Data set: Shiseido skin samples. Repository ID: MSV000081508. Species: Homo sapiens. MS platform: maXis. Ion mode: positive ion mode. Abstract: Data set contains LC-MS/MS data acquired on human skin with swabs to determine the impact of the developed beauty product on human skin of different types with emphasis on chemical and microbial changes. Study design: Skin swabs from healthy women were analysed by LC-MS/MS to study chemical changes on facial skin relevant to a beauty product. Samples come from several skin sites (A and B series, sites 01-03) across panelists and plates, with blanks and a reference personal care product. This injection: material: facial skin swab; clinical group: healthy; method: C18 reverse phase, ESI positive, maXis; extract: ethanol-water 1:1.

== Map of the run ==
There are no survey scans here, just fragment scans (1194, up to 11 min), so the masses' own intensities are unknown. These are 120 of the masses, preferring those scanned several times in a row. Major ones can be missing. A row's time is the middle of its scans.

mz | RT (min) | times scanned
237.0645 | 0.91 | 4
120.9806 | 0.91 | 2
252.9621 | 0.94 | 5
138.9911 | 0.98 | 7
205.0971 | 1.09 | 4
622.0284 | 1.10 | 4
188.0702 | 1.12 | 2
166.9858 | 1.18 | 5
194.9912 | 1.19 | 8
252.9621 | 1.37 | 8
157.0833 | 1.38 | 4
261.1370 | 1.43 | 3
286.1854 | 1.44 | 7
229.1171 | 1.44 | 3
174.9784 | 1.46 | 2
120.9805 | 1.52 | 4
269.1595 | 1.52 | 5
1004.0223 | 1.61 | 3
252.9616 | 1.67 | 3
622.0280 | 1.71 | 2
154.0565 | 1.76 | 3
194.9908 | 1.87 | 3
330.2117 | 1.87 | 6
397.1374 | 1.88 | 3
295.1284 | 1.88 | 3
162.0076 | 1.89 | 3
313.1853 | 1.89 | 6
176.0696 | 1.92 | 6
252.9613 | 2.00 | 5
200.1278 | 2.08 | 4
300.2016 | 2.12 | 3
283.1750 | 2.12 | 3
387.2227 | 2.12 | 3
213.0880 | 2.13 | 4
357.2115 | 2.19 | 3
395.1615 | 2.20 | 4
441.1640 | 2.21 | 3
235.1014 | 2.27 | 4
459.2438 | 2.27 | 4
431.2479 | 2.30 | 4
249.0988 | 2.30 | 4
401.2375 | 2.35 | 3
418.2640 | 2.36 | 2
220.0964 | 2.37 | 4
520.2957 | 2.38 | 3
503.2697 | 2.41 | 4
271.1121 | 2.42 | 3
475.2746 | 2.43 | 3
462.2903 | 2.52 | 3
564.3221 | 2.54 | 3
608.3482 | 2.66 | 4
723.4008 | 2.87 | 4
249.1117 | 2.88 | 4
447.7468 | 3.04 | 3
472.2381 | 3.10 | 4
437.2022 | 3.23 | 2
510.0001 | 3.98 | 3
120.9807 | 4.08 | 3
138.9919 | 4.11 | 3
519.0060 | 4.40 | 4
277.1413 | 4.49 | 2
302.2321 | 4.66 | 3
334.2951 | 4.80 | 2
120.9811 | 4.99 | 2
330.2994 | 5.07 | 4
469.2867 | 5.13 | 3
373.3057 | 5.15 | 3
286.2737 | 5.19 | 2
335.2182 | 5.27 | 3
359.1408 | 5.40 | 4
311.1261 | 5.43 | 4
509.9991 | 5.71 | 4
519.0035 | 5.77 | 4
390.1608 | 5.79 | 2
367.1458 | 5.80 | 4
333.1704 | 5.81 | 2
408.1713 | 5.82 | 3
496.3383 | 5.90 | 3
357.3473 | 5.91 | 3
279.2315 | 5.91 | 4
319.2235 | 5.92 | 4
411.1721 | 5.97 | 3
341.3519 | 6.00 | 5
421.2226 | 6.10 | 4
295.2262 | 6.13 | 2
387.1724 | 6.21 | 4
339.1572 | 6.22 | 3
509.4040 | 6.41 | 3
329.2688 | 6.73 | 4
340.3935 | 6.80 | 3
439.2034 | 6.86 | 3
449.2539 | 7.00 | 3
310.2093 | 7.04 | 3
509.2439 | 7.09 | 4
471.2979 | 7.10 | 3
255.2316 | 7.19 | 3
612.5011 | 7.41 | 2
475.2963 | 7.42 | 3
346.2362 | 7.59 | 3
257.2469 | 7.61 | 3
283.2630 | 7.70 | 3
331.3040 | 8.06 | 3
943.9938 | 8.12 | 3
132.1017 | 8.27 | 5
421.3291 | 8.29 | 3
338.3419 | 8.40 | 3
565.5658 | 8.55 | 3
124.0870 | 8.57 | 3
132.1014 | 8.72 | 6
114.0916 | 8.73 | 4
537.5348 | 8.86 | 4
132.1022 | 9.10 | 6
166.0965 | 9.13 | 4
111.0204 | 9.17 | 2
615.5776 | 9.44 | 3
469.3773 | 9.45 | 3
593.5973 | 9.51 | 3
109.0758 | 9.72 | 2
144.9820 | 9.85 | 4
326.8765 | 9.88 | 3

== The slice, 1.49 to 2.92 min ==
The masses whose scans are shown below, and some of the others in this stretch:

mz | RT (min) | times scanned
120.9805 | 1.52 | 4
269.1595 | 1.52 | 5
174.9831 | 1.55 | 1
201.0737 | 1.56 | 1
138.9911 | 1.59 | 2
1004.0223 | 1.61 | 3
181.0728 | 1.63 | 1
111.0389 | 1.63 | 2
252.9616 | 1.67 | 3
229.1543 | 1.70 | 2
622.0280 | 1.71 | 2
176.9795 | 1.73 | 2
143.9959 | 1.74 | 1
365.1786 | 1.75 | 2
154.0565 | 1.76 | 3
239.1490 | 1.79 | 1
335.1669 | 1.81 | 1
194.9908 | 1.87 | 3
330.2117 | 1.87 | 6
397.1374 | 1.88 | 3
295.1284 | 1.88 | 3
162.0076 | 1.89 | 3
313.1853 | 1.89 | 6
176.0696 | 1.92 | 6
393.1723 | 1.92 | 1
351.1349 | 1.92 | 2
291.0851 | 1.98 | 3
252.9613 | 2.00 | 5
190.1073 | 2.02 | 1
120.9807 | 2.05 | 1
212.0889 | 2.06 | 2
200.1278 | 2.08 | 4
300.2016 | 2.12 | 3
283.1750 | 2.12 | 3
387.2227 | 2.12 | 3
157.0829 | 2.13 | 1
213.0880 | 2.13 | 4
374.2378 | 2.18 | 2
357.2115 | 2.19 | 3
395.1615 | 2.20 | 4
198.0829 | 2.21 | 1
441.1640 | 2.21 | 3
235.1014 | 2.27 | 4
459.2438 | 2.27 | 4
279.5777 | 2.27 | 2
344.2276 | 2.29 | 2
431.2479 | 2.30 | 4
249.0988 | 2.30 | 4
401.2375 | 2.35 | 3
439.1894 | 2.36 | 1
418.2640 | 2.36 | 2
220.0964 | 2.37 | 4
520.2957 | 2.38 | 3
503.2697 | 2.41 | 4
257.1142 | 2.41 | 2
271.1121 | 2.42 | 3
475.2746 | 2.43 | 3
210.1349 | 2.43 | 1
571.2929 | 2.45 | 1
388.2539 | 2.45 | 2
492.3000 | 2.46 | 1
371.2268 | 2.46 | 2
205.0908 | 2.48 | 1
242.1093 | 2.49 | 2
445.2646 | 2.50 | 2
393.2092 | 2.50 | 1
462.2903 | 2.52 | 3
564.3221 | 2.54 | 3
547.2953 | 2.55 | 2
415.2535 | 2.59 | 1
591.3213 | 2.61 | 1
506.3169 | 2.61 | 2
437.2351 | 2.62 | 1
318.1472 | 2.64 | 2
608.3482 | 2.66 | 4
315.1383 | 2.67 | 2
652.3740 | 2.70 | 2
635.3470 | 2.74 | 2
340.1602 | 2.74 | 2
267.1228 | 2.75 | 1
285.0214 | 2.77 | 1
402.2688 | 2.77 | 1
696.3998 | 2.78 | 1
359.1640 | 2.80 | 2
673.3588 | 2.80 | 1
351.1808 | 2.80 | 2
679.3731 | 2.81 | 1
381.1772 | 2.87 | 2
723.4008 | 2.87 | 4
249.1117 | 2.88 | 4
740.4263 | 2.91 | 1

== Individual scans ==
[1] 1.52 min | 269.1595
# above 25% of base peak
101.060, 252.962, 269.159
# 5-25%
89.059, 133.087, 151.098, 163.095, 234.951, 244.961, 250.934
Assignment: Best ion formula, uncertain: C11H25O7+. A better scan would help confirm this.

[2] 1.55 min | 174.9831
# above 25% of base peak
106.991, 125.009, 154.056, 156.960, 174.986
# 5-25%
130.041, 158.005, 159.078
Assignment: Reads as inorganic or metal-containing ion. A better scan would help confirm this. Estimated probability 0.78.

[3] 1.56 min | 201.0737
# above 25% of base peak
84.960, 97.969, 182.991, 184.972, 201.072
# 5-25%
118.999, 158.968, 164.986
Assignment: Reads as inorganic or metal-containing ion. A better scan would help confirm this. Estimated probability 0.75.

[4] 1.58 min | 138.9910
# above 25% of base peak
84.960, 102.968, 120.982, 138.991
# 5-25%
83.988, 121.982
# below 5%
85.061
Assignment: Likely calcium adduct ion: CaCH7O5+. Estimated probability 0.79.

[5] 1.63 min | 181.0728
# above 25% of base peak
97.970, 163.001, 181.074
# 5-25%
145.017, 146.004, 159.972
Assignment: Composition C7H9N4O2+; not identified further. A better scan would help confirm this. Much of the strong signal is not assigned to this ion.

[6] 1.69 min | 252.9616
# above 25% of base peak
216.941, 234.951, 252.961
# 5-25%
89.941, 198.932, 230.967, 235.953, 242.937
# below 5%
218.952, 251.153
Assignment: Reads as inorganic or metal-containing ion. Estimated probability 0.80.

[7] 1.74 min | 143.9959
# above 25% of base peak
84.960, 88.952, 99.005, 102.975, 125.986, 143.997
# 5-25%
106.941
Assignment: Reads as inorganic or metal-containing ion. Estimated probability 0.80.

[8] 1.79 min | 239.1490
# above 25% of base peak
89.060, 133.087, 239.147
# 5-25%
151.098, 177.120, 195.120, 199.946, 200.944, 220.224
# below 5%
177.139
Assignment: [M+H]+ of C10H22O6, probably pentaethylene glycol, OCCOCCOCCOCCOCCO. Estimated probability 0.86. Likely class: Organooxygen compounds. A better scan would help confirm this.
Assigned peaks:
- 239.147 C10H23O6+ precursor
- 151.098 C6H15O4+ loss of C4H8O2
- 133.087 C6H13O3+
- 89.060 C4H9O2+
Candidates for C10H22O6 [M+H]+, with the chance of each:
- pentaethylene glycol, OCCOCCOCCOCCOCCO: 0.86
- none of these: 0.14

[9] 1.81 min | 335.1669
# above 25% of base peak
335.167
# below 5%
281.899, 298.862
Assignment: Best ion formula, uncertain: C13H28NaO8+. This ion alone may not settle the call.

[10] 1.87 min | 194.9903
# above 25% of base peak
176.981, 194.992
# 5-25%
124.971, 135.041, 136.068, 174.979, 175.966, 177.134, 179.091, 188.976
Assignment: Reads as inorganic or metal-containing ion. Estimated probability 0.80.

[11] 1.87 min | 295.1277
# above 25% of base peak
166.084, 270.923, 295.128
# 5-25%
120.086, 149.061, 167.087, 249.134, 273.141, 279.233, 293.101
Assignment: [M+H]+ of C14H18N2O5; best candidate, uncertain: Glutamylphenylalanine, NC(CCC(=O)NC(Cc1ccccc1)C(=O)O)C(=O)O.

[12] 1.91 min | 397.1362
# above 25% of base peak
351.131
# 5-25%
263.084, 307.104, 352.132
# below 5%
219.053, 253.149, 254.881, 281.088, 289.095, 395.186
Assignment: Mass differences fit CH2O2 to 351.131. Tentative formulas, best first: C21H21N2O6+ 0.09. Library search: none.

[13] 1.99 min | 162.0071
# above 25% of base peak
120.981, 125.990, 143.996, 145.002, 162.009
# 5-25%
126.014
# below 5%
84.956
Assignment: Reads as inorganic or metal-containing ion. Estimated probability 0.80.

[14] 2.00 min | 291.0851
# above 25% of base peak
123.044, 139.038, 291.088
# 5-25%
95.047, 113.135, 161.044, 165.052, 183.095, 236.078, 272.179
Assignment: Tentatively epicatechin, Oc1cc(O)c2c(c1)OC(c1ccc(O)c(O)c1)C(O)C2 or a related isomer (C15H14O6, [M+H]+). Estimated probability 0.63. Likely class: Flavonoids.
Assigned peaks:
- 291.088 C15H15O6+ precursor
- 161.044 C6H9O5+
- 139.038 C7H7O3+
- 123.044 C7H7O2+
Candidates for C15H14O6 [M+H]+, with the chance of each:
- epicatechin, Oc1cc(O)c2c(c1)OC(c1ccc(O)c(O)c1)C(O)C2: 0.22
- Oc1cc(C2Oc3cccc(O)c3CC2O)cc(O)c1O: 0.04
- none of these: 0.74

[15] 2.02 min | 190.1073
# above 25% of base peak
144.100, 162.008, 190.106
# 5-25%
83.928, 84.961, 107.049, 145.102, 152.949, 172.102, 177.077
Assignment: Best ion formula, uncertain: C8H16NO4+. Estimated probability 0.86. Likely class: Carboxylic acids and derivatives.
Assigned peaks:
- 190.106 C8H16NO4+ precursor
- 144.100 C7H14NO2+ loss of CH2O2
- 107.049 C7H7O+

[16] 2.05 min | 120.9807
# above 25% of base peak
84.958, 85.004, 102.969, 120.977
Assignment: Reads as inorganic or metal-containing ion. A better scan would help confirm this. Estimated probability 0.78.

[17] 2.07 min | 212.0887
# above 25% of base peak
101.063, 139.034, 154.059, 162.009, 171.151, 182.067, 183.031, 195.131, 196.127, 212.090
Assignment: Composition C8H15NNaO4+; not identified further. This ion alone may not settle the call. Much of the strong signal is not assigned to this ion.

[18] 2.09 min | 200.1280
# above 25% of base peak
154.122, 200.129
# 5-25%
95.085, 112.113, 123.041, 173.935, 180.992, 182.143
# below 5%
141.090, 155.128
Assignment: Likely formula C10H17NO3 ([M+H]+, ion C10H18NO3+). Estimated probability 0.89. Likely class: Carboxylic acids and derivatives. A better scan would help confirm this.
Assigned peaks:
- 200.129 C10H18NO3+ precursor
- 154.122 C9H16NO+ loss of CH2O2
- 141.090 C8H13O2+ loss of C2H5NO
- 112.113 C7H14N+ loss of C3H4O3
- 95.085 C7H11+

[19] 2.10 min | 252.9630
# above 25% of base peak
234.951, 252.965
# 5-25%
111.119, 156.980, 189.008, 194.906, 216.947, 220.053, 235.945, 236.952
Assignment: Reads as inorganic or metal-containing ion. A better scan would help confirm this. Estimated probability 0.78.

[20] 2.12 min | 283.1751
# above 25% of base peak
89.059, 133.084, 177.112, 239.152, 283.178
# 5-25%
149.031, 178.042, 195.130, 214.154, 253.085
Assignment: Tentatively Hexaethylene glycol, OCCOCCOCCOCCOCCOCCO or a related isomer (C12H26O7, [M+H]+).

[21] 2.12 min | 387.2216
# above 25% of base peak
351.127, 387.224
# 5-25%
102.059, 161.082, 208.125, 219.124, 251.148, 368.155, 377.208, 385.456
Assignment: No formula scored well. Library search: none.

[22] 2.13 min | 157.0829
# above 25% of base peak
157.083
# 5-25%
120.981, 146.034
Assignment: Best ion formula, uncertain: C6H14NaO3+. A better scan would help confirm this.

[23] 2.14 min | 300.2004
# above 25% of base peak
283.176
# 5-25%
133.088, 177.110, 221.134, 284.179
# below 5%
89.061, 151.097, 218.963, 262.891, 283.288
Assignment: Elutes with scan 20, and the two masses fit one molecule, C12H26O7, as [M+H]+ there and [M+NH4]+ here. The ion is then C12H30NO7+.
Assigned peaks:
- 283.176 C12H27O7+ loss of NH3
- 89.061 C4H9O2+

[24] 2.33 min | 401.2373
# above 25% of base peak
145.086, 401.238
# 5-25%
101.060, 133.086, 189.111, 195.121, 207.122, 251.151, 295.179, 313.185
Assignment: Best ion formula, uncertain: C17H37O10+. Estimated probability 0.58.
Assigned peaks:
- 401.238 C17H37O10+ precursor
- 313.185 C13H29O8+ loss of C4H8O2
- 251.151 C11H23O6+
- 207.122 C9H19O5+
- 195.121 C8H19O5+
- 189.111 C9H17O4+
- 145.086 C7H13O3+
- 133.086 C6H13O3+
- 101.060 C5H9O2+
Candidates for C17H36O10 [M+H]+, with the chance of each:
- OCCOCCOCCOCC(CO)(COCCO)COCCOCCO: 0.20
- OCCOCCOCC(COCCO)(COCCO)COCCOCCO: 0.09
- none of these: 0.71

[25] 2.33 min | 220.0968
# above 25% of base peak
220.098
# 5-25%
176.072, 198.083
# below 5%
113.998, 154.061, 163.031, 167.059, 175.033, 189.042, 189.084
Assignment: Best ion formula, uncertain: C12H14NO3+. A better scan would help confirm this.

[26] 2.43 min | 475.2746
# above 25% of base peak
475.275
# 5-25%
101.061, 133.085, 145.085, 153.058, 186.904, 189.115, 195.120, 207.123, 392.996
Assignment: Low-mass fragments fit 101.061 C5H9O2+. No formula scored well. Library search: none.

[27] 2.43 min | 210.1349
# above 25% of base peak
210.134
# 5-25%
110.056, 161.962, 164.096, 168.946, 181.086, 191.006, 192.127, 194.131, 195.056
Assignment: Best ion formula, uncertain: C9H16N5O+.

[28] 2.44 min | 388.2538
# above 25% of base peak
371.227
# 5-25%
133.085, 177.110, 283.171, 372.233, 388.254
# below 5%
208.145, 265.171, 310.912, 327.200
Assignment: Tentatively Octaethylene glycol, OCCOCCOCCOCCOCCOCCOCCOCCO or a related isomer (C16H34O9, [M+NH4]+). This ion alone may not settle the call. Estimated probability 0.51.
Assigned peaks:
- 388.254 C16H38NO9+ precursor
- 371.227 C16H35O9+ loss of NH3
- 177.110 C8H17O4+
- 133.085 C6H13O3+

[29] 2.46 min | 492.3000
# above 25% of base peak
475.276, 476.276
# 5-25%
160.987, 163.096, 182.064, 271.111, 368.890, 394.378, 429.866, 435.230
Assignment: Mass differences fit NH3 to 475.276. Tentative formulas, best first: C24H46NO7S+ 0.27. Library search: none.

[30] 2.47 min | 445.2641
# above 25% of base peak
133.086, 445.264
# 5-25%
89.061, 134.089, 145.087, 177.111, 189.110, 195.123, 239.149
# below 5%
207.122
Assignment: Best ion formula, uncertain: C19H41O11+. Estimated probability 0.79.
Assigned peaks:
- 445.264 C19H41O11+ precursor
- 239.149 C10H23O6+
- 207.122 C9H19O5+
- 195.123 C8H19O5+
- 189.110 C9H17O4+
- 177.111 C8H17O4+
- 145.087 C7H13O3+
- 133.086 C6H13O3+
- 89.061 C4H9O2+
Candidates for C19H40O11 [M+H]+, with the chance of each:
- OCCOCCOCCOCCOCCOCCOCCOCCOCCOCO: 0.20
- OCCOCCOCCOCC(COCCOCCOCCO)OCCOCCO: 0.05
- COC(O)COCCOCCOCCOCCOCCOCCOCCOCCO: 0.05
- none of these: 0.70

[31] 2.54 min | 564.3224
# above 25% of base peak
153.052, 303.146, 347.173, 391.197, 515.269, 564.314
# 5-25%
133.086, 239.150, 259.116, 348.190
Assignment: No formula scored well. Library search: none.

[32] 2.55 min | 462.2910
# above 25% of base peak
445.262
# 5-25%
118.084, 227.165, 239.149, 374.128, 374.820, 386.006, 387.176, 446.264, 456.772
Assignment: Likely formula C19H40O11 ([M+NH4]+, ion C19H44NO11+). Estimated probability 0.90. Likely class: Glycerolipids. A better scan would help confirm this.
Assigned peaks:
- 445.262 C19H41O11+ loss of NH3
- 239.149 C10H23O6+
- 227.165 C13H23O3+

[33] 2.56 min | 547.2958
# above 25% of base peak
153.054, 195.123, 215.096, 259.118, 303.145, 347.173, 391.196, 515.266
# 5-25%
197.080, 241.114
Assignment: Mass differences fit CH4O to 515.266. No formula scored well. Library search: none.

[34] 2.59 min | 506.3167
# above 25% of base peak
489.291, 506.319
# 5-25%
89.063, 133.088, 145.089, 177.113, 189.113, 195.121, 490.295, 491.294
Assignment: Likely formula C21H44O12 ([M+NH4]+, ion C21H48NO12+). Estimated probability 0.93. Likely class: Glycerolipids.
Assigned peaks:
- 506.319 C21H48NO12+ precursor
- 489.291 C21H45O12+ loss of NH3
- 195.121 C8H19O5+
- 189.113 C9H17O4+
- 177.113 C8H17O4+
- 133.088 C6H13O3+
Candidates for C21H44O12 [M+NH4]+, with the chance of each:
- OCCOCCOCCOCCOCCOCC(O)COCCOCCOCCOCCO (in silico): 0.08
- OCCOCCOCCOCCOCCOCCOCC(O)COCCOCCOCCO (in silico): 0.05
- none of these: 0.87

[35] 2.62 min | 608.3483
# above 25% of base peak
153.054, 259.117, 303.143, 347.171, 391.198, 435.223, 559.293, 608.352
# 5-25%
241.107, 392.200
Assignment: No formula scored well. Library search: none.

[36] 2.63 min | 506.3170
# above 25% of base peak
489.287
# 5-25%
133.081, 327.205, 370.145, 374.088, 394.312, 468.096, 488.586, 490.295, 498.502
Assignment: Likely formula C21H44O12 ([M+NH4]+, ion C21H48NO12+). Estimated probability 0.90. Likely class: Glycerolipids. A better scan would help confirm this.
Assigned peaks:
- 489.287 C21H45O12+ loss of NH3
- 394.312 C20H44NO6+
- 327.205 C14H31O8+
Candidates for C21H44O12 [M+NH4]+, with the chance of each:
- OCCOCCOCCOCCOCCOCC(O)COCCOCCOCCOCCO (in silico): 0.06
- OCCOCCOCCOCCOCCOCCOCC(O)COCCOCCOCCO (in silico): 0.04
- none of these: 0.90

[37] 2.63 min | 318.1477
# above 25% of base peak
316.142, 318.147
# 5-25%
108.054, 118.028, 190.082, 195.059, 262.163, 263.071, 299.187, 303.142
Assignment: No formula scored well. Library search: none.

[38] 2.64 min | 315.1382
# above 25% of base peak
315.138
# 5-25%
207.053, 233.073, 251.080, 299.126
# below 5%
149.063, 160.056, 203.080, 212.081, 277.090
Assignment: No formula scored well. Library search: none.

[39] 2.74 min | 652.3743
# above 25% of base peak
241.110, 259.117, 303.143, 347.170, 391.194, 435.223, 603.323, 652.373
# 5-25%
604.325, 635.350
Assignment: Mass differences fit NH3 to 635.350. Tentative formulas, best first: C33H54N3O10+ 0.10. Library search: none.

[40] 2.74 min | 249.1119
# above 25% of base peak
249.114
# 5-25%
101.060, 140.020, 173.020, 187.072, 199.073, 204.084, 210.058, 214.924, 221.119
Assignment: Composition C14H17O4+; not identified further. A better scan would help confirm this.

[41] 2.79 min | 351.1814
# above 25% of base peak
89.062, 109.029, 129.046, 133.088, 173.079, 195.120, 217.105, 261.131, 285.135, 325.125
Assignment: Best ion formula, uncertain: C19H27O6+. This spectrum alone may not be enough to confirm it. Much of the strong signal is not assigned to this ion.

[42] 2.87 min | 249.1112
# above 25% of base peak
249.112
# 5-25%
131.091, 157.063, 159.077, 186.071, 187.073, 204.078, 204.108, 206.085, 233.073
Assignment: Best ion formula, uncertain: C14H17O4+. A better scan would help confirm this.

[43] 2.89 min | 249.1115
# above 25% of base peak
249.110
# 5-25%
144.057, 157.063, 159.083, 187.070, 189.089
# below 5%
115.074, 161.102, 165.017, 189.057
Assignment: Best ion formula, uncertain: C14H17O4+.

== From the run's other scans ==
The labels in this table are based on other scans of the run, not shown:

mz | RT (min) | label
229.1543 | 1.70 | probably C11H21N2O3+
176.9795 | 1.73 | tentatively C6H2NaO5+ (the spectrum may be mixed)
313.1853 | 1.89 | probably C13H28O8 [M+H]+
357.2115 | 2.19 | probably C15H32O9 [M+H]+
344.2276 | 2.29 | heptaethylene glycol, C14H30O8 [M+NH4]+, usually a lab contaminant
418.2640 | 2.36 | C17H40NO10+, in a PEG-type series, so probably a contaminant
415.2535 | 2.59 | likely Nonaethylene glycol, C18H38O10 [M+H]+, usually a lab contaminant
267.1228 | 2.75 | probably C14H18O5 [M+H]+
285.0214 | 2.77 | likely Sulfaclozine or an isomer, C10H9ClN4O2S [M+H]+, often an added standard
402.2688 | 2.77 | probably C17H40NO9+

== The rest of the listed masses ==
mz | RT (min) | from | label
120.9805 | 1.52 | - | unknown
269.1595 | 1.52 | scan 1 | tentatively C11H25O7+
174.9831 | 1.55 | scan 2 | probably an inorganic or metal-containing ion
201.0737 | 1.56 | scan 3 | probably an inorganic or metal-containing ion
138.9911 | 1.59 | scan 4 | probably a calcium adduct ion
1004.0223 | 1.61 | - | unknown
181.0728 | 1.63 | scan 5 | probably C7H9N4O2+ (the spectrum may be mixed)
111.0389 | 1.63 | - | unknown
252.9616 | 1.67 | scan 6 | probably an inorganic or metal-containing ion
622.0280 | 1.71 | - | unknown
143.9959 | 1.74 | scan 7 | probably an inorganic or metal-containing ion
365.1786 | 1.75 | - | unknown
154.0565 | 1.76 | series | likely an ethoxylated polymer, in a series with steps of C2H4O
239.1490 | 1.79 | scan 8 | likely pentaethylene glycol, C10H22O6 [M+H]+, usually a lab contaminant
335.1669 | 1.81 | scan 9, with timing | probably [M+Na]+ of the molecule that gives 313.1853 (C13H28O8)
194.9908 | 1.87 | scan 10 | probably an inorganic or metal-containing ion
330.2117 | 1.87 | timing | probably [M+NH4]+ of the molecule that gives 313.1853 (C13H28O8)
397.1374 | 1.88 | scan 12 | unknown
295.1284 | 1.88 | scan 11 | tentatively Glutamylphenylalanine, C14H18N2O5 [M+H]+
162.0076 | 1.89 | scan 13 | probably an inorganic or metal-containing ion
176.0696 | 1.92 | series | likely an ethoxylated polymer, in a series with steps of C2H4O
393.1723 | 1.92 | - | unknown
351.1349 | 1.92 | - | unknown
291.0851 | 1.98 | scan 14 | tentatively epicatechin or an isomer, C15H14O6 [M+H]+
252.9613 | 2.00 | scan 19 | probably an inorganic or metal-containing ion
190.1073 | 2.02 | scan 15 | tentatively C8H16NO4+
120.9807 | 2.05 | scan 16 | probably an inorganic or metal-containing ion
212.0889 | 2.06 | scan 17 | probably C8H15NNaO4+ (the spectrum may be mixed)
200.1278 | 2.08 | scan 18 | probably C10H17NO3 [M+H]+
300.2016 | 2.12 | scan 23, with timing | probably [M+NH4]+ of the molecule that gives 283.1750 (tentatively Hexaethylene glycol or an isomer), usually a lab contaminant
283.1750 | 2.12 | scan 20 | tentatively Hexaethylene glycol or an isomer, C12H26O7 [M+H]+, usually a lab contaminant
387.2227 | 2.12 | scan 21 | unknown
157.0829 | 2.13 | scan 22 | tentatively C6H14NaO3+
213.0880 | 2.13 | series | likely an ethoxylated polymer, in a series with steps of C2H4O
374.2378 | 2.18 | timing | probably [M+NH4]+ of the molecule that gives 357.2115 (C15H32O9)
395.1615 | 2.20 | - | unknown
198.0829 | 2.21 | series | likely an ethoxylated polymer, in a series with steps of C2H4O
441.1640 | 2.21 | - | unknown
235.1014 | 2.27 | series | likely an ethoxylated polymer, in a series with steps of C2H4O
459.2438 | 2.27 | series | likely an ethoxylated polymer, in a series with steps of C2H4O
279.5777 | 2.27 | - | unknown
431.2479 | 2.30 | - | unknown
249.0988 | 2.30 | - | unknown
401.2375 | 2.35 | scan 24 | tentatively C17H37O10+
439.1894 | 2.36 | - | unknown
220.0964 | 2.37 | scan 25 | tentatively C12H14NO3+, in a PEG-type series, so probably a contaminant
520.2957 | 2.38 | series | likely an ethoxylated polymer, in a series with steps of C2H4O
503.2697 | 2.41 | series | likely an ethoxylated polymer, in a series with steps of C2H4O
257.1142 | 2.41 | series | likely an ethoxylated polymer, in a series with steps of C2H4O
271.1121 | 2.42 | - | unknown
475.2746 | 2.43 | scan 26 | unknown
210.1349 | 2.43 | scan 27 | tentatively C9H16N5O+
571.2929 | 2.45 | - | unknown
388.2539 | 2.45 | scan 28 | tentatively Octaethylene glycol or an isomer, C16H34O9 [M+NH4]+, usually a lab contaminant
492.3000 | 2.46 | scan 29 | unknown
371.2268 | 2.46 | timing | probably [M+H]+ of the molecule that gives 388.2539 (tentatively Octaethylene glycol or an isomer), usually a lab contaminant
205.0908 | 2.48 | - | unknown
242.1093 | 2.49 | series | likely an ethoxylated polymer, in a series with steps of C2H4O
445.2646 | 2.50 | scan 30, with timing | probably [M+H]+ of the molecule that gives 462.2903 (C19H40O11), in a PEG-type series, so probably a contaminant
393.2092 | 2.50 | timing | probably [M+Na]+ of the molecule that gives 388.2539 (tentatively Octaethylene glycol or an isomer), usually a lab contaminant
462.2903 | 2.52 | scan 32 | probably C19H40O11 [M+NH4]+, in a PEG-type series, so probably a contaminant
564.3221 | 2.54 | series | likely an ethoxylated polymer, in a series with steps of C2H4O
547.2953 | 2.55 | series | likely an ethoxylated polymer, in a series with steps of C2H4O
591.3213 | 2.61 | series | likely an ethoxylated polymer, in a series with steps of C2H4O
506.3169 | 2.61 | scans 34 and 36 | probably C21H44O12 [M+NH4]+, in a PEG-type series, so probably a contaminant
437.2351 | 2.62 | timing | probably [M+Na]+ of the molecule that gives 415.2535 (likely Nonaethylene glycol), usually a lab contaminant
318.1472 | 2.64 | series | likely an ethoxylated polymer, in a series with steps of C2H4O
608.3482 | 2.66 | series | likely an ethoxylated polymer, in a series with steps of C2H4O
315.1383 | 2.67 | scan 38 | unknown
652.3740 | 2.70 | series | likely an ethoxylated polymer, in a series with steps of C2H4O
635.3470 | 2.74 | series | likely an ethoxylated polymer, in a series with steps of C2H4O
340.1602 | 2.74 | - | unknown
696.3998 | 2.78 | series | likely an ethoxylated polymer, in a series with steps of C2H4O
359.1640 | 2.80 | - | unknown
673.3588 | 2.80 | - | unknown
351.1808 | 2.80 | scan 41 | tentatively C19H27O6+ (the spectrum may be mixed)
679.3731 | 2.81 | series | likely an ethoxylated polymer, in a series with steps of C2H4O
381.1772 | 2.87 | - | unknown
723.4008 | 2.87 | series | likely an ethoxylated polymer, in a series with steps of C2H4O
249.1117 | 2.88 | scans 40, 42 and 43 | probably C14H17O4+
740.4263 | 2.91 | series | likely an ethoxylated polymer, in a series with steps of C2H4O

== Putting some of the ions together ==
- At 1.89 min, 3 masses probably come from one molecule, C13H28O8: 313.1853 [M+H]+, 335.1669 [M+Na]+ and 330.2117 [M+NH4]+.
- At 2.12 min, 2 masses probably come from one molecule, tentatively Hexaethylene glycol or an isomer (C12H26O7), usually a lab contaminant: 283.1750 [M+H]+ and 300.2016 [M+NH4]+.
- At 2.19 min, 2 masses probably come from one molecule, C15H32O9: 357.2115 [M+H]+ and 374.2378 [M+NH4]+.
- At 2.45 min, 3 masses probably come from one molecule, tentatively Octaethylene glycol or an isomer (C16H34O9), usually a lab contaminant: 388.2539 [M+NH4]+, 371.2268 [M+H]+ and 393.2092 [M+Na]+.
- At 2.52 min, 2 masses probably come from one molecule, C19H40O11, in a PEG-type series, so probably a contaminant: 462.2903 [M+NH4]+ and 445.2646 [M+H]+.
- At 2.59 min, 2 masses probably come from one molecule, likely Nonaethylene glycol (C18H38O10), usually a lab contaminant: 415.2535 [M+H]+ and 437.2351 [M+Na]+.